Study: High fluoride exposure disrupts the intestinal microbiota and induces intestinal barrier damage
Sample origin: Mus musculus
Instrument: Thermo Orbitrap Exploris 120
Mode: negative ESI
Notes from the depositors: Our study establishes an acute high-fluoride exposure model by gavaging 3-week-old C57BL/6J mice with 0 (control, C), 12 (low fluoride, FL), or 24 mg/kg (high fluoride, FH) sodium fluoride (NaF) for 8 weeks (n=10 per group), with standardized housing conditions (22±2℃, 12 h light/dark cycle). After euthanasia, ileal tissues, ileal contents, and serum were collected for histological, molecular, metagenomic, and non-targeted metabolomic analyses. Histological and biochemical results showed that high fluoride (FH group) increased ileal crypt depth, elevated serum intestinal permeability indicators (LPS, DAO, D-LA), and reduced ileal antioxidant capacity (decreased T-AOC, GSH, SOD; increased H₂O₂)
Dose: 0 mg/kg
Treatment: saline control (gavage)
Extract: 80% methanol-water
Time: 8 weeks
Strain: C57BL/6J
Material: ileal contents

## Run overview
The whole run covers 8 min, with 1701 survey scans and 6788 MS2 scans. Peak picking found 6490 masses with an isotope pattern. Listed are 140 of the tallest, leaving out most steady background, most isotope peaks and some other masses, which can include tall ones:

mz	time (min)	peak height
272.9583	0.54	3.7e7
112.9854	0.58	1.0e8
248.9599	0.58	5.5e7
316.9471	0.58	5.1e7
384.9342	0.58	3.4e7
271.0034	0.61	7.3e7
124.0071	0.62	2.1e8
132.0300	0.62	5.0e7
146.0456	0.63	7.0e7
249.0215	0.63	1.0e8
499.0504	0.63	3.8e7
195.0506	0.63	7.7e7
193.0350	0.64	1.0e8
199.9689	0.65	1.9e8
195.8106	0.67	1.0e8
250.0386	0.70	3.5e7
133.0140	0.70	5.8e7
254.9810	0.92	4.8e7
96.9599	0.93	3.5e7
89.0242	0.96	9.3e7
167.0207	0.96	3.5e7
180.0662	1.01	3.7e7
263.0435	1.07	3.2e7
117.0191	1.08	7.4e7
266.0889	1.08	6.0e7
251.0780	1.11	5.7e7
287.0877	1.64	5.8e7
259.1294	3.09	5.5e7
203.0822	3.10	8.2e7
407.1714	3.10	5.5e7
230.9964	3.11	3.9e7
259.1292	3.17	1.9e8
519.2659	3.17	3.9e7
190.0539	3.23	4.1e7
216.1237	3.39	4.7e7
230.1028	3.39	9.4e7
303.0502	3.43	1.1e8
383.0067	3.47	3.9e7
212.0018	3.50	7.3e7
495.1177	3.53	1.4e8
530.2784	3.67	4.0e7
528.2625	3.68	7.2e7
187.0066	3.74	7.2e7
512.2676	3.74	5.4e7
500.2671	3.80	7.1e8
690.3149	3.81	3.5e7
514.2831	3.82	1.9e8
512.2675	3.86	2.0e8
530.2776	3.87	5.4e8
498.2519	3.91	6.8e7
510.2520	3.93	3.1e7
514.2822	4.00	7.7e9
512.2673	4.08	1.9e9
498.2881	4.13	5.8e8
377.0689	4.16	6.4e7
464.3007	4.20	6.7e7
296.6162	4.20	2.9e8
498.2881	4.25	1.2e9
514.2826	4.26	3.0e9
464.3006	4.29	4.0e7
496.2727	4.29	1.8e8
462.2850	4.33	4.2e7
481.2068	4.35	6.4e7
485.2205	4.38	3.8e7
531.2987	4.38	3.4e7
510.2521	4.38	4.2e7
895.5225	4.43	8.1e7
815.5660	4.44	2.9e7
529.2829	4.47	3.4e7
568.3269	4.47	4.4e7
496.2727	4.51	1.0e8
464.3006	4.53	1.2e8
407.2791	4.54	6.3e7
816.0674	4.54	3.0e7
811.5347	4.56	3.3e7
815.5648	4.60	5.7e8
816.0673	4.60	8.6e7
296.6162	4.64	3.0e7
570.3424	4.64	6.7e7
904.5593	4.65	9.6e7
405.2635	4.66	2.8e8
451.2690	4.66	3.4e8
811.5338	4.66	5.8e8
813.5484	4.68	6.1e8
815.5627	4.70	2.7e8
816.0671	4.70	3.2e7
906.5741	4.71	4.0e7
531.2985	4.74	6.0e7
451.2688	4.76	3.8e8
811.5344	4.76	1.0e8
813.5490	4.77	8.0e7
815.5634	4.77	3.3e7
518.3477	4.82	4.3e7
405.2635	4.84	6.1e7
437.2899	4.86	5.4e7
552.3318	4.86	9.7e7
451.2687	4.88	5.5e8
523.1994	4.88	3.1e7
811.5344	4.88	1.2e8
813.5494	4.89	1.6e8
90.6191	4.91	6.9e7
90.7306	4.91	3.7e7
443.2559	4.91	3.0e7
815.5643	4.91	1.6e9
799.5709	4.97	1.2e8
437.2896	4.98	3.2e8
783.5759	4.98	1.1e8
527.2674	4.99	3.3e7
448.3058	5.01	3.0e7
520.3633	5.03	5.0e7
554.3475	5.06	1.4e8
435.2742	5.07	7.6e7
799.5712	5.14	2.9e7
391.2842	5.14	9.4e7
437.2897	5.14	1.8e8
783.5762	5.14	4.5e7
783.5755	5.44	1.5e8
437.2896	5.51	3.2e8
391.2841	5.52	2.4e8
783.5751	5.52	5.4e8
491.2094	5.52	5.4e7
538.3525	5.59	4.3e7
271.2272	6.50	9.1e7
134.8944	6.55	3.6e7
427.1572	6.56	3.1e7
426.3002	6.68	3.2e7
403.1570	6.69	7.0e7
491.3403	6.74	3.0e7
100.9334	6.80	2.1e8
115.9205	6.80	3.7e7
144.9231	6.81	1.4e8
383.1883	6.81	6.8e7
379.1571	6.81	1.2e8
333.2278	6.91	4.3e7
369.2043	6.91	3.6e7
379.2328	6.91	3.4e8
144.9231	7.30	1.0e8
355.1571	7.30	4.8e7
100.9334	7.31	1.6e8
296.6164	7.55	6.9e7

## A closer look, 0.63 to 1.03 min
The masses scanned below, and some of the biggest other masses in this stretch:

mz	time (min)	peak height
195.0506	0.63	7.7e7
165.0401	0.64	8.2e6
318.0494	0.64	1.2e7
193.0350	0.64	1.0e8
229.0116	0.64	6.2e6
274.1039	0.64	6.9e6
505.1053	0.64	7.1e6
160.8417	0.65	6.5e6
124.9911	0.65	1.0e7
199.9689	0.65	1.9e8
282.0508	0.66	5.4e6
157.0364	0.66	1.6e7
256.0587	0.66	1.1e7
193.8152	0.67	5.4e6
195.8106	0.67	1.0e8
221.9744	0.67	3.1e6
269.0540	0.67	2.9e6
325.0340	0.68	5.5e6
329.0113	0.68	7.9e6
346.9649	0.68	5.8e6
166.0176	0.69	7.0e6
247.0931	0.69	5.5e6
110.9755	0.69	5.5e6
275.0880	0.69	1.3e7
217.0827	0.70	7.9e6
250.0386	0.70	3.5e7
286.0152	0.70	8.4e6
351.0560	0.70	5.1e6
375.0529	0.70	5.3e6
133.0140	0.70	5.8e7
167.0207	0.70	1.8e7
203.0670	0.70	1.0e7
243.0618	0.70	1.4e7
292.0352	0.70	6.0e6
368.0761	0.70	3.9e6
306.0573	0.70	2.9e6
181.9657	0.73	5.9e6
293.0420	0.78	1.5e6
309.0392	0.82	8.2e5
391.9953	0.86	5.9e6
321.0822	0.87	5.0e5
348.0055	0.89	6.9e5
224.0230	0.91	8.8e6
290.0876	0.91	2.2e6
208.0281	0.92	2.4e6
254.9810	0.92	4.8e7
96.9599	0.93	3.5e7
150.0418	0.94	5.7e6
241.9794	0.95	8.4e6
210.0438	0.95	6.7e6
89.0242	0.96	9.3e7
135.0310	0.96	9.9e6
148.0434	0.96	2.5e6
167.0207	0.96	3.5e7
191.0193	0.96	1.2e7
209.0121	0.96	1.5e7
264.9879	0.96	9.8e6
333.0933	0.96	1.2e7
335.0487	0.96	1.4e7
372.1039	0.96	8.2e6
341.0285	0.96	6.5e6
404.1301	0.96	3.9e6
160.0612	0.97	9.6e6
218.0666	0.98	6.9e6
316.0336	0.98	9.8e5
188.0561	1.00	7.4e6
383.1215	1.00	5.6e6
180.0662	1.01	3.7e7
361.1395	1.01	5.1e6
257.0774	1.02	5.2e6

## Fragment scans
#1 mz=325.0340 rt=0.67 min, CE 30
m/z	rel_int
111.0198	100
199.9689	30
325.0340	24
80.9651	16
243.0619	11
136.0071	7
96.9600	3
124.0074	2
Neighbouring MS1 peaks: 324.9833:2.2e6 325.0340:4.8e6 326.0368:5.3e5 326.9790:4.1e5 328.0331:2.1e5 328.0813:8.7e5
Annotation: Formula candidates: C9H13N2O9S- 0.70. If C9H13N2O9S-: assigned ions: 243.0619 C9H11N2O6-, 136.0071 C3H6NO3S-, 111.0198 C4H3N2O2-, 80.9651 HO3S-.

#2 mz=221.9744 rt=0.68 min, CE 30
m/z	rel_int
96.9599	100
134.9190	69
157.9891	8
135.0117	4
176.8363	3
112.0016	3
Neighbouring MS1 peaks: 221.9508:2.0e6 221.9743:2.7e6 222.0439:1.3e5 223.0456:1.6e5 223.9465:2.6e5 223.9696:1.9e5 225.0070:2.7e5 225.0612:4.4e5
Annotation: Reads as inorganic or metal-containing ion.

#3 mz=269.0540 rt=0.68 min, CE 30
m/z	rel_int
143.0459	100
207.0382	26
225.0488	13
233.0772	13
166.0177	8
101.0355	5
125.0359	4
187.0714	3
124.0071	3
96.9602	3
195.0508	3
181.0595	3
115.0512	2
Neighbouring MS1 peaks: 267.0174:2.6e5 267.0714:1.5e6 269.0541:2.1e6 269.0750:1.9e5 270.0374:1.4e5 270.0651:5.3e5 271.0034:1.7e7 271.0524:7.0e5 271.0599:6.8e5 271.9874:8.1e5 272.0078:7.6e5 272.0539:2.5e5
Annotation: Likely formula C8H14N2O6 ([M+Cl]-, ion C8H14ClN2O6-). A better scan would help confirm this.
Fragment ions:
- 233.0772 C8H13N2O6- (HCl lost)
- 143.0459 C5H7N2O3- (C3H7ClO3 lost)
- 101.0355 C3H5N2O2- (C5H9ClO4 lost)
Structure candidates for C8H14N2O6 [M+Cl]-, most likely first:
- O=CNCC(=O)NC1OC(CO)C(O)C1O 0.22
- O=CNCC(=O)NC1OCC(O)C(O)C1O (in silico) 0.09
- NC(=O)CN(C=O)C1OC(CO)C(O)C1O 0.05
- not listed 0.64

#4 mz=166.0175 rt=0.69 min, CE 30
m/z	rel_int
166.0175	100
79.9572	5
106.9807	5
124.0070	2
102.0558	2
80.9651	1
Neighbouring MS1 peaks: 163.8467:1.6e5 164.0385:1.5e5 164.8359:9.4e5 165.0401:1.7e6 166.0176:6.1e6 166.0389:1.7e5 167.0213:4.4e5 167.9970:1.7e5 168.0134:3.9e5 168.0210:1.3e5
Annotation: Composition C4H8NO4S-; not identified further. Likely class: Organic sulfonic acids and derivatives.
Fragment ions:
- 166.0175 C4H8NO4S- (precursor)
- 124.0070 C2H6NO3S- (C2H2O lost)
- 106.9807 C2H3O3S- (C2H5NO lost)
- 102.0558 C4H8NO2- (O2S lost)
- 80.9651 HO3S- (C4H7NO lost)

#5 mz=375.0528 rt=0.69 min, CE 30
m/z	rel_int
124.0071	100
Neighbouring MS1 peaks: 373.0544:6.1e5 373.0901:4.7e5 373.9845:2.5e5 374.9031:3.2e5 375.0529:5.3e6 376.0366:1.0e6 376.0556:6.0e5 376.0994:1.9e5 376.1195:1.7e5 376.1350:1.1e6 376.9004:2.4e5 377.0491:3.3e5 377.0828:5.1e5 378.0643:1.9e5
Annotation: Formula candidates: C12H16N4O6PS- 0.54; C10H19N2O9S2- 0.25. If right, neutral C12H17N4O6PS, [M-H]-.

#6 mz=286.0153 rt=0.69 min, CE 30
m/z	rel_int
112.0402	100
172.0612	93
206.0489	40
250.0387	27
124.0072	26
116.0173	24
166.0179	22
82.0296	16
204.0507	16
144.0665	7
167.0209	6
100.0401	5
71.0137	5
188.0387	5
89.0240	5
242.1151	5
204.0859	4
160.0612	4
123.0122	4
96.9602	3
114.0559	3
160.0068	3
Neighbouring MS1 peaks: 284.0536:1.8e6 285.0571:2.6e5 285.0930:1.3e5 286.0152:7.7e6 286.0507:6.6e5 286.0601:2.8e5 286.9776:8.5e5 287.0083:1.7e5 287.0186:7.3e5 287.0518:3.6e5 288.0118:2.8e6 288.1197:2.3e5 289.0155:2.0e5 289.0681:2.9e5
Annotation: Likely formula C8H13NO6S ([M+Cl]-, ion C8H13ClNO6S-). Another ion of the same compound would help confirm this.
Fragment ions:
- 250.0387 C8H12NO6S- (HCl lost)
- 206.0489 C7H12NO4S- (CHClO2 lost)
- 204.0507 C7H10NO6- (CH3ClS lost)
- 188.0387 C7H10NO3S- (CH3ClO3 lost)
- 172.0612 C7H10NO4- (CH3ClO2S lost)
- 166.0179 C4H8NO4S- (C4H5ClO2 lost)
- 160.0612 C6H10NO4- (C2H3ClO2S lost)
- 144.0665 C6H10NO3- (C2H3ClO3S lost)
- 124.0072 C2H6NO3S- (C6H7ClO3 lost)
- 116.0173 C4H6NOS- (C4H7ClO5 lost)
- 112.0402 C5H6NO2- (C3H7ClO4S lost)
- 100.0401 C4H6NO2- (C4H7ClO4S lost)
- 89.0240 C3H5O3- (C5H8ClNO3S lost)
- 82.0296 C4H4NO-
- 71.0137 C3H3O2-

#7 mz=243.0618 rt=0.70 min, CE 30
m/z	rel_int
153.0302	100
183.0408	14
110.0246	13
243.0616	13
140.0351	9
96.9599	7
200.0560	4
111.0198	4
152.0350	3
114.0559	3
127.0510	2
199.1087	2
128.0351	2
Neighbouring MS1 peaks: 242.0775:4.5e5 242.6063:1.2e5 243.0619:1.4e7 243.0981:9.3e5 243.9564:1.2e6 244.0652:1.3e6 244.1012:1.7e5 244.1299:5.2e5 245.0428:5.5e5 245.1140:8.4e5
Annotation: [M-H]- of Pseudouridine (C9H12N2O6); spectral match. OCC1OC(c2cnc(O)nc2O)C(O)C1O. Compound class: Nucleoside and nucleotide analogues.
Fragment ions:
- 243.0616 C9H11N2O6- (precursor)
- 183.0408 C7H7N2O4- (C2H4O2 lost)
- 153.0302 C6H5N2O3- (C3H6O3 lost)
- 140.0351 C6H6NO3- (C3H5NO3 lost)
- 111.0198 C4H3N2O2- (C5H8O4 lost)
- 110.0246 C5H4NO2- (C4H7NO4 lost)

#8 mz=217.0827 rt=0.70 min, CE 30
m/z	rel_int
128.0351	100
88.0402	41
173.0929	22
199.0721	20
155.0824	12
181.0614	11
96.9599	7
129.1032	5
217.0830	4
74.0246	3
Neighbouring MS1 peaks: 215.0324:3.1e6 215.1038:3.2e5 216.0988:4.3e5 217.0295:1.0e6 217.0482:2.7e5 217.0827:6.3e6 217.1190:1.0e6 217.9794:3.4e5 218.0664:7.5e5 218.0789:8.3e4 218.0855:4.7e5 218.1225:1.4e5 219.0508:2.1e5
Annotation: Composition C8H13N2O5-; not identified further. Likely class: Carboxylic acids and derivatives.
Fragment ions:
- 217.0830 C8H13N2O5- (precursor)
- 199.0721 C8H11N2O4- (H2O lost)
- 181.0614 C8H9N2O3- (2 H2O lost)
- 173.0929 C7H13N2O3- (CO2 lost)
- 155.0824 C7H11N2O2- (CH2O3 lost)
- 129.1032 C6H13N2O- (C2O4 lost)
- 128.0351 C5H6NO3- (C3H7NO2 lost)
- 88.0402 C3H6NO2- (C5H7NO3 lost)

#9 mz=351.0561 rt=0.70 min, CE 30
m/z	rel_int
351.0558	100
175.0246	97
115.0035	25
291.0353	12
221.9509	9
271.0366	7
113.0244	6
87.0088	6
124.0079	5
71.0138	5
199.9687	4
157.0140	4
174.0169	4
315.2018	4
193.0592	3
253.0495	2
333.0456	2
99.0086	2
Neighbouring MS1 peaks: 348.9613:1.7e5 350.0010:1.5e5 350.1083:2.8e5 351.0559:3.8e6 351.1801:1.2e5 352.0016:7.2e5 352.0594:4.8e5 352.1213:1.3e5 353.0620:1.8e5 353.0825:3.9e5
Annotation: Composition C12H15O12-; not identified further.
Fragment ions:
- 351.0558 C12H15O12- (precursor)
- 291.0353 C10H11O10- (C2H4O2 lost)
- 175.0246 C6H7O6- (C6H8O6 lost)
- 157.0140 C6H5O5- (C6H10O7 lost)
- 115.0035 C4H3O4-
- 113.0244 C5H5O3-
- 87.0088 C3H3O3-
- 71.0138 C3H3O2-

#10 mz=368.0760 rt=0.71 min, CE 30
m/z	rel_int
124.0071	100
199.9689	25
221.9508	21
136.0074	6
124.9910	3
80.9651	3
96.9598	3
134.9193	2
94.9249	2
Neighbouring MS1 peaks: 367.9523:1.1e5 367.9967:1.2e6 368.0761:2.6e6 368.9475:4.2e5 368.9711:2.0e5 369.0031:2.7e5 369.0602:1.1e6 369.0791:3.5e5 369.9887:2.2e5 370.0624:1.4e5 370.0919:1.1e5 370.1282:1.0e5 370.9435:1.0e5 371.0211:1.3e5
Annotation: Formula candidates: C11H18N3O9S- 0.28.

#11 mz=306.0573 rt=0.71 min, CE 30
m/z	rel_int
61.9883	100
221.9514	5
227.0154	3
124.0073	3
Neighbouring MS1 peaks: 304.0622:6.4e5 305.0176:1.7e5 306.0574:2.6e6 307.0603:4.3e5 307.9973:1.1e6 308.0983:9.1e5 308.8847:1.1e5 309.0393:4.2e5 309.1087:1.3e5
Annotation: Appears at about the same time as scan 7, and the two masses fit one molecule, C9H12N2O6, as [M-H]- there and [M+NO3]- here. So this ion is probably C9H12N3O9-.

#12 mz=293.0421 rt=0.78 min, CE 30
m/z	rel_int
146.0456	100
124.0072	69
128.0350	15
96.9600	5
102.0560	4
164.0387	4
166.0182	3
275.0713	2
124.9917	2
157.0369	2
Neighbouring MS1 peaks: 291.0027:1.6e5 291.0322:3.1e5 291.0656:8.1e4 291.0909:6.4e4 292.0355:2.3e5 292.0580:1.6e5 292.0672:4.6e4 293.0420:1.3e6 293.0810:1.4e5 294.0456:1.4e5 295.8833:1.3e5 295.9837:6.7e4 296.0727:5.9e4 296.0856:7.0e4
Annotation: Not annotated.

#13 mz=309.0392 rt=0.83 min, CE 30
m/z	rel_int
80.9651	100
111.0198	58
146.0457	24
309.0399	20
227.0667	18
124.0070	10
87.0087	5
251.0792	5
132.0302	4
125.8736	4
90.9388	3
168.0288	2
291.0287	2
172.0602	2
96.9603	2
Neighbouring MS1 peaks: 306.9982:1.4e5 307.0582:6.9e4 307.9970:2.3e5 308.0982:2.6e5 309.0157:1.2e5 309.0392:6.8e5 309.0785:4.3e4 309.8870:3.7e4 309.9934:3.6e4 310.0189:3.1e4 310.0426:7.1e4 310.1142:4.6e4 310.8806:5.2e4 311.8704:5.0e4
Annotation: Likely formula C9H14N2O8S ([M-H]-, ion C9H13N2O8S-).
Fragment ions:
- 309.0399 C9H13N2O8S- (precursor)
- 227.0667 C9H11N2O5- (H2O3S lost)
- 146.0457 C5H8NO4- (C4H5NO4S lost)
- 132.0302 C4H6NO4- (C5H7NO4S lost)
- 124.0070 C2H6NO3S- (C7H7NO5 lost)
- 111.0198 C4H3N2O2- (C5H10O6S lost)
- 87.0087 C3H3O3-
- 80.9651 HO3S-

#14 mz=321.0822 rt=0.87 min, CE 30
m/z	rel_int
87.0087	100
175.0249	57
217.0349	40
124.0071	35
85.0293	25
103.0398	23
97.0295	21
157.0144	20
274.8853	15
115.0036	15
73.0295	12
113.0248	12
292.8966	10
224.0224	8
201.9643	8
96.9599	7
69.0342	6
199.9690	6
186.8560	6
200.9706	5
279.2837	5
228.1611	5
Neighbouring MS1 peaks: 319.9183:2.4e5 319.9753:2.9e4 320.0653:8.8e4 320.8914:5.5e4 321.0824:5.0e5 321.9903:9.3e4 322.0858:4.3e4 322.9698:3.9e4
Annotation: Composition C12H17O10-; not identified further.
Fragment ions:
- 217.0349 C8H9O7- (C4H8O3 lost)
- 175.0249 C6H7O6- (C6H10O4 lost)
- 157.0144 C6H5O5- (C6H12O5 lost)
- 115.0036 C4H3O4-
- 113.0248 C5H5O3-
- 103.0398 C4H7O3-
- 97.0295 C5H5O2-
- 87.0087 C3H3O3-
- 85.0293 C4H5O2-
- 73.0295 C3H5O2-
- 69.0342 C4H5O-

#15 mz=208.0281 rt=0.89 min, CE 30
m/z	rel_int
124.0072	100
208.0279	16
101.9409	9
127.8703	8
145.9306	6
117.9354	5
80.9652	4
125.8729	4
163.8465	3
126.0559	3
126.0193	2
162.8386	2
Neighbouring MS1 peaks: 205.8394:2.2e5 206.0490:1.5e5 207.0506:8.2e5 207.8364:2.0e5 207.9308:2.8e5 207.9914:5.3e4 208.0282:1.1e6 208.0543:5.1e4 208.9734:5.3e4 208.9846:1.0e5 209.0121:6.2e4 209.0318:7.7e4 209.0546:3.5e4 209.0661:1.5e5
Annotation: Likely formula C6H11NO5S ([M-H]-, ion C6H10NO5S-).
Fragment ions:
- 208.0279 C6H10NO5S- (precursor)
- 124.0072 C2H6NO3S- (C4H4O2 lost)
- 80.9652 HO3S- (C6H9NO2 lost)

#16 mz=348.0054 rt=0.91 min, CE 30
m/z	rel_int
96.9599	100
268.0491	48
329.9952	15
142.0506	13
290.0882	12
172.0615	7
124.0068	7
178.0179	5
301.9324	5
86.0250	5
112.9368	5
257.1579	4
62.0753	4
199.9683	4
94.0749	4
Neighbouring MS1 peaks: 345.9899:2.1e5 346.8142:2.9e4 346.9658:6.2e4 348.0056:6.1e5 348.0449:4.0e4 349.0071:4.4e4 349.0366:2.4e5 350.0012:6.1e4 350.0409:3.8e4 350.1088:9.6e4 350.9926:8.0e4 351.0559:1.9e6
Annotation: Neutral losses: H2O to 329.9952, SO3 to 268.0491. Formula candidates: C10H11N3O7PS- 0.46.

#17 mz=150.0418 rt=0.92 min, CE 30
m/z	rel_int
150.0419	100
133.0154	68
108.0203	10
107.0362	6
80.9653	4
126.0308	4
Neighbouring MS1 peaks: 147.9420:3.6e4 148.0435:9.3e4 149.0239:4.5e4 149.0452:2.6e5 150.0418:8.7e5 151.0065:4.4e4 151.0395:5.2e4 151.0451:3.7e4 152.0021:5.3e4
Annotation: Composition C5H4N5O-; not identified further.
Fragment ions:
- 150.0419 C5H4N5O- (precursor)
- 108.0203 C4H2N3O- (CH2N2 lost)
- 107.0362 C4H3N4- (HNCO lost)

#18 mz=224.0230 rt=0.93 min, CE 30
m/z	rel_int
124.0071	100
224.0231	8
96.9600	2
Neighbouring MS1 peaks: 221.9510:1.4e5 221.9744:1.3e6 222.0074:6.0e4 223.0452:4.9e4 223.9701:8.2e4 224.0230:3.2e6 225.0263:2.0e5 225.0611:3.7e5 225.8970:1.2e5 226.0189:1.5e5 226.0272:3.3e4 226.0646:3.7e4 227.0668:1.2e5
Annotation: Likely formula C6H11NO6S ([M-H]-, ion C6H10NO6S-). Likely class: Fatty Acyls.
Fragment ions:
- 224.0231 C6H10NO6S- (precursor)
- 124.0071 C2H6NO3S- (C4H4O3 lost)
Structure candidates for C6H11NO6S [M-H]-, most likely first:
- succinoyltaurine, O=C(O)CCC(=O)NCCS(=O)(=O)O 0.07
- O=CC(O)CC(=O)NCCS(=O)(=O)O (in silico) 0.07
- not listed 0.86

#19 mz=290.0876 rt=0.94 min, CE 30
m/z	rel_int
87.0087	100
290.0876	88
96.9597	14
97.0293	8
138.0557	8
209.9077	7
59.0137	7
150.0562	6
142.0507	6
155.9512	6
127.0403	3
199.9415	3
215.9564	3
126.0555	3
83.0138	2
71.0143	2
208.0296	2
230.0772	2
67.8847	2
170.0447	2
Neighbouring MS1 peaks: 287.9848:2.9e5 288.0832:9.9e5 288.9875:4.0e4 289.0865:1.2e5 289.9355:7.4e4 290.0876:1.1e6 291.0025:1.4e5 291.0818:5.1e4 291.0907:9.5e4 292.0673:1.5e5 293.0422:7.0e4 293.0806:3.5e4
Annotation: Likely formula C11H17NO8 ([M-H]-, ion C11H16NO8-).
Fragment ions:
- 290.0876 C11H16NO8- (precursor)
- 150.0562 C8H8NO2- (C3H8O6 lost)
- 142.0507 C6H8NO3- (C5H8O5 lost)
- 138.0557 C7H8NO2- (C4H8O6 lost)
- 97.0293 C5H5O2- (C6H11NO6 lost)
- 87.0087 C3H3O3-
- 59.0137 C2H3O2-
Structure candidates for C11H17NO8 [M-H]-, most likely first:
- 5-N-Acetyl-2-deoxy-2,3-didehydro-neuraminic acid, CC(=O)NC1C(O)C=C(C(=O)O)OC1C(O)C(O)CO 0.45
- CC(=O)NC1C2CC(O)(OC1C(O)C(O)CO)C(=O)O2 0.18
- C=C(OC1C(O)C(CO)OC(O)C1NC(C)=O)C(=O)O 0.06
- CC(=O)NC(C1C=C(O)C(=O)O1)C(O)C(O)C(O)CO 0.03
- CC(=O)NC1C(O)CC2(O)OC1C(C(O)CO)OC2=O 0.03
- not listed 0.25

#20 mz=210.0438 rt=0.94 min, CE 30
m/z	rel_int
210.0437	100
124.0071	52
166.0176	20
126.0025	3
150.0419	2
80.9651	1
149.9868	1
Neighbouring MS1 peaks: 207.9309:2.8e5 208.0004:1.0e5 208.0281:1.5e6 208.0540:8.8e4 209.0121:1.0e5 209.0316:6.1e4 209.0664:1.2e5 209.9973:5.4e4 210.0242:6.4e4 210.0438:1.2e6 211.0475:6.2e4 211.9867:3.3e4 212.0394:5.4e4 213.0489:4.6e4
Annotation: Composition C6H12NO5S-; not identified further.
Fragment ions:
- 210.0437 C6H12NO5S- (precursor)
- 166.0176 C4H8NO4S- (C2H4O lost)
- 126.0025 C5H4NOS-
- 124.0071 C2H6NO3S- (C4H6O2 lost)

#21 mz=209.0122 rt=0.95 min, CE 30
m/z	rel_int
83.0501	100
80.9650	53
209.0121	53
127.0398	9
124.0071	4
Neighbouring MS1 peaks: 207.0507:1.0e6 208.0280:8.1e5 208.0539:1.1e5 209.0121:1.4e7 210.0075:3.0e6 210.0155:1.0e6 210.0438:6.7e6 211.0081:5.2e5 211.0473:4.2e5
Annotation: Likely formula C6H10O6S ([M-H]-, ion C6H9O6S-).
Fragment ions:
- 209.0121 C6H9O6S- (precursor)
- 127.0398 C6H7O3- (H2O3S lost)
- 83.0501 C5H7O- (CH2O5S lost)
- 80.9650 HO3S- (C6H8O3 lost)

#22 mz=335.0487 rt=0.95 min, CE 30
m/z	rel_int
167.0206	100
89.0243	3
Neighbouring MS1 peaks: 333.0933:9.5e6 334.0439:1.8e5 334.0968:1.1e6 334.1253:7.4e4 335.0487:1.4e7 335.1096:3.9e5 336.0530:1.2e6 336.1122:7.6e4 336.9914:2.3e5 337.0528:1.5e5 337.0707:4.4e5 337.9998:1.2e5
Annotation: Composition C10H7N8O6-; not identified further. Another ion of the same compound would help confirm this.
Fragment ions:
- 167.0206 C5H3N4O3- (C5H4N4O3 lost)

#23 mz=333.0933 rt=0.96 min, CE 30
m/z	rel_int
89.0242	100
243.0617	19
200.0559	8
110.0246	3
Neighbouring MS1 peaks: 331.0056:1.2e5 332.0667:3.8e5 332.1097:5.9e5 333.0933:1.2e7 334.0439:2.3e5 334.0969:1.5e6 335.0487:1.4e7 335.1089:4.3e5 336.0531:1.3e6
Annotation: Ion formula probably C12H17N2O9-.
Fragment ions:
- 243.0617 C9H11N2O6- (C3H6O3 lost)
- 200.0559 C8H10NO5- (C4H7NO4 lost)
- 89.0242 C3H5O3-

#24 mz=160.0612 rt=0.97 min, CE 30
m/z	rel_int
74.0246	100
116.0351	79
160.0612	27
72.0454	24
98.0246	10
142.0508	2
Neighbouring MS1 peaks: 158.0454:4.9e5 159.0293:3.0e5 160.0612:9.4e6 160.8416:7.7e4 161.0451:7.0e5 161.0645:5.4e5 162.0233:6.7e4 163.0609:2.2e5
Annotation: Composition C6H10NO4-; not identified further. Likely class: Carboxylic acids and derivatives.
Fragment ions:
- 160.0612 C6H10NO4- (precursor)
- 116.0351 C4H6NO3- (C2H4O lost)
- 98.0246 C4H4NO2- (C2H6O2 lost)
- 74.0246 C2H4NO2- (C4H6O2 lost)
- 72.0454 C3H6NO- (C3H4O3 lost)

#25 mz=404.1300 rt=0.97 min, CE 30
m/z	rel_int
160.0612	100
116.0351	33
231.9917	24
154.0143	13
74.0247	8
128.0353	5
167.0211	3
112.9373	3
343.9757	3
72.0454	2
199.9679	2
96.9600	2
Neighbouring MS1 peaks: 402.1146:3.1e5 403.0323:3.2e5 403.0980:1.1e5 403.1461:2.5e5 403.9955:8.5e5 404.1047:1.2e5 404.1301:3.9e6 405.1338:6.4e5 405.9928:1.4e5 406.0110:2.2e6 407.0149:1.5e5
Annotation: Ion formula probably C15H22N3O10-. Another ion of the same compound would help confirm this.
Fragment ions:
- 160.0612 C6H10NO4-
- 154.0143 C6H4NO4-
- 128.0353 C5H6NO3-
- 116.0351 C4H6NO3-
- 74.0247 C2H4NO2-

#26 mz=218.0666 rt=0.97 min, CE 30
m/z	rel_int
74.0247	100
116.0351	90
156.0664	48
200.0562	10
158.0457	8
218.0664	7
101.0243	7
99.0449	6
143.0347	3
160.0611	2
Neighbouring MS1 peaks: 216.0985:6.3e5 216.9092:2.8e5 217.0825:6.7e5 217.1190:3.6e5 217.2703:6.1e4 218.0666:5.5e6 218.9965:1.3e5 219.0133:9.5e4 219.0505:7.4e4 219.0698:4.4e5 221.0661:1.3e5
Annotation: Likely formula C8H13NO6 ([M-H]-, ion C8H12NO6-). Likely class: Carboxylic acids and derivatives.
Fragment ions:
- 218.0664 C8H12NO6- (precursor)
- 200.0562 C8H10NO5- (H2O lost)
- 158.0457 C6H8NO4- (C2H4O2 lost)
- 156.0664 C7H10NO3- (CH2O3 lost)
- 116.0351 C4H6NO3- (C4H6O3 lost)
- 101.0243 C4H5O3- (C4H7NO3 lost)
- 99.0449 C5H7O2- (C3H5NO4 lost)
- 74.0247 C2H4NO2- (C6H8O4 lost)
Structure candidates for C8H13NO6 [M-H]-, most likely first:
- CC(O)(CC(=O)O)CC(=O)NCC(=O)O 0.28
- not listed 0.72

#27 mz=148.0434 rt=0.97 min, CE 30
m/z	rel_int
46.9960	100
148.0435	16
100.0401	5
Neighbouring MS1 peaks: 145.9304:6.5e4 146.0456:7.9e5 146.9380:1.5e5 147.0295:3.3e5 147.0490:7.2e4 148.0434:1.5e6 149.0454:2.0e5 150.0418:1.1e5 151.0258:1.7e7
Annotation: [M-H]- of C5H11NO2S: Methionine, CSCCC(N)C(=O)O. Likely class: Carboxylic acids and derivatives.
Fragment ions:
- 148.0435 C5H10NO2S- (precursor)
- 100.0401 C4H6NO2- (CH4S lost)
- 46.9960 CH3S- (C4H7NO2 lost)
Structure candidates for C5H11NO2S [M-H]-, most likely first:
- Methionine, CSCCC(N)C(=O)O 0.90
- not listed 0.10

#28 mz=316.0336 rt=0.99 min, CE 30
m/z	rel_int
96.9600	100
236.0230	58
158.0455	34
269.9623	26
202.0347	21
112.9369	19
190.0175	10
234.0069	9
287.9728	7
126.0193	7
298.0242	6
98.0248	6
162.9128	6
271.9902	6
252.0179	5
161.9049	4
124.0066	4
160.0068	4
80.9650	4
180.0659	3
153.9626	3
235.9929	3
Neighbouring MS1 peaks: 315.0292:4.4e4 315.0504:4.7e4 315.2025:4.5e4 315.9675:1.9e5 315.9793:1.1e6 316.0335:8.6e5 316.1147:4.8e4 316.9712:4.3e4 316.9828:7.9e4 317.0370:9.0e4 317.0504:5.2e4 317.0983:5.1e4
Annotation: Formula candidates: C8H14NO10S- 0.52. If right, neutral C8H15NO10S, [M-H]-. If C8H14NO10S-: assigned ions: 298.0242 C8H12NO9S-, 252.0179 C7H10NO7S-, 236.0230 C7H10NO6S-, 234.0069 C7H8NO6S-, 202.0347 C7H8NO6-, 190.0175 C6H8NO4S-, 158.0455 C6H8NO4-, 126.0193 C5H4NO3-, 124.0066 C2H6NO3S-, 98.0248 C4H4NO2-, 96.9600 HO4S-. The spectrum may be mixed.

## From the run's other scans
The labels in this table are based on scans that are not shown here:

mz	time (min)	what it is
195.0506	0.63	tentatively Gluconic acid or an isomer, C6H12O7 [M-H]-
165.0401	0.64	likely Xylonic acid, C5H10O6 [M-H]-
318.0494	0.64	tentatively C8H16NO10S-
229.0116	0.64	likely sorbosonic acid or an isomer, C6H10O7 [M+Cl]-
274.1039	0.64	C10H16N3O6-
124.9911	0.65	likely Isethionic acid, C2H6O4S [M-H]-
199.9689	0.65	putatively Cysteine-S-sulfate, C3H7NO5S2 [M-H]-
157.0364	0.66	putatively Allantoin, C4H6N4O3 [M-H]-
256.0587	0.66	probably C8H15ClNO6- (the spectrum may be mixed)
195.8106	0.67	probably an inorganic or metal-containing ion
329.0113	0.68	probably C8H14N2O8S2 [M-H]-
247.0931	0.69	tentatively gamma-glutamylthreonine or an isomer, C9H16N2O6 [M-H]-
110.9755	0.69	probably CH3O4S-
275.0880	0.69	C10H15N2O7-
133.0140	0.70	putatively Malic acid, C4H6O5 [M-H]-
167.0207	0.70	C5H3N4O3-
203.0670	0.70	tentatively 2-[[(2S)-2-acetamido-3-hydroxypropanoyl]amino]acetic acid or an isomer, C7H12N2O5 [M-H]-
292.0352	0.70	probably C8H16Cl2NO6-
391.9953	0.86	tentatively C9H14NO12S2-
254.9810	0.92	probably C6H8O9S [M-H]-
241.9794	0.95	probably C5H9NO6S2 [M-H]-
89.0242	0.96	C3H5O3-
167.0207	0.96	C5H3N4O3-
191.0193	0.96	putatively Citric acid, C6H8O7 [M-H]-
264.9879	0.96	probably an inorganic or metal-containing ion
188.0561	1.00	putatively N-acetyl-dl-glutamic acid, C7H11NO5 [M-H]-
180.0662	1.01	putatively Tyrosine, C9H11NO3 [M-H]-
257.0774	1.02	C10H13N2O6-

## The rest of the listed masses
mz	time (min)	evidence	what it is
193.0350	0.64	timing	probably [M-H]- of the molecule that gives 229.0116 (likely sorbosonic acid or an isomer)
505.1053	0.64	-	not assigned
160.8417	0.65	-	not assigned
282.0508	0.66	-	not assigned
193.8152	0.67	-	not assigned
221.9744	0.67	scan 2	probably an inorganic or metal-containing ion
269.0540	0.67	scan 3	probably C8H14N2O6 [M+Cl]-
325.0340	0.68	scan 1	not assigned
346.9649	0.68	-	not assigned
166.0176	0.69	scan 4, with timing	C4H8NO4S-, probably an in-source fragment of the molecule that gives 286.0152 (C8H13NO6S)
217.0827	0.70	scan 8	C8H13N2O5-
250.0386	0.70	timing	probably [M-H]- of the molecule that gives 286.0152 (C8H13NO6S)
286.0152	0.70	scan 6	probably C8H13NO6S [M+Cl]-
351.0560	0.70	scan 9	C12H15O12-
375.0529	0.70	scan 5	not assigned
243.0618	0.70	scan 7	putatively Pseudouridine, C9H12N2O6 [M-H]-
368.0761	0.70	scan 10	not assigned
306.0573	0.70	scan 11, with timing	probably [M+NO3]- of the molecule that gives 243.0618 (putatively Pseudouridine)
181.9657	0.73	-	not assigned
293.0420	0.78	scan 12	not assigned
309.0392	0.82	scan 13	probably C9H14N2O8S [M-H]-
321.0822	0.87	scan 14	C12H17O10-
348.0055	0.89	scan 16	not assigned
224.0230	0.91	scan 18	probably C6H11NO6S [M-H]-
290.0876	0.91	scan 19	probably C11H17NO8 [M-H]-
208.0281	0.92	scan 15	probably C6H11NO5S [M-H]-
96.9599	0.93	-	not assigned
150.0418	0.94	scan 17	C5H4N5O-
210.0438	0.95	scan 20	C6H12NO5S-
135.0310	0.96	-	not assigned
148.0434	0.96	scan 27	Methionine, C5H11NO2S [M-H]-
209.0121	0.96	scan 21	probably C6H10O6S [M-H]-
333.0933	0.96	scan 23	tentatively C12H17N2O9-
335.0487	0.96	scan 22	probably C10H7N8O6-
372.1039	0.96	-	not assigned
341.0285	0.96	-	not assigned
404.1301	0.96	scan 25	tentatively C15H22N3O10-
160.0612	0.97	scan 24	C6H10NO4-
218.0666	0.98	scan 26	probably C8H13NO6 [M-H]-
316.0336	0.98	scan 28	not assigned
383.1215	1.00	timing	probably [2M+Na-2H]- of the molecule that gives 180.0662 (putatively Tyrosine)
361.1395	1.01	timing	probably [2M-H]- of the molecule that gives 180.0662 (putatively Tyrosine)

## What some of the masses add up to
- At 0.64 min, 2 masses probably come from one molecule, likely sorbosonic acid or an isomer (C6H10O7): 229.0116 [M+Cl]- and 193.0350 [M-H]-.
- At 0.70 min, 3 masses probably come from one molecule, C8H13NO6S: 286.0152 [M+Cl]-, 250.0386 [M-H]- and 166.0176 fragment.
- At 0.70 min, 2 masses probably come from one molecule, putatively Pseudouridine (C9H12N2O6): 243.0618 [M-H]- and 306.0573 [M+NO3]-.
- At 1.01 min, 3 masses probably come from one molecule, putatively Tyrosine (C9H11NO3): 180.0662 [M-H]-, 361.1395 [2M-H]- and 383.1215 [2M+Na-2H]-.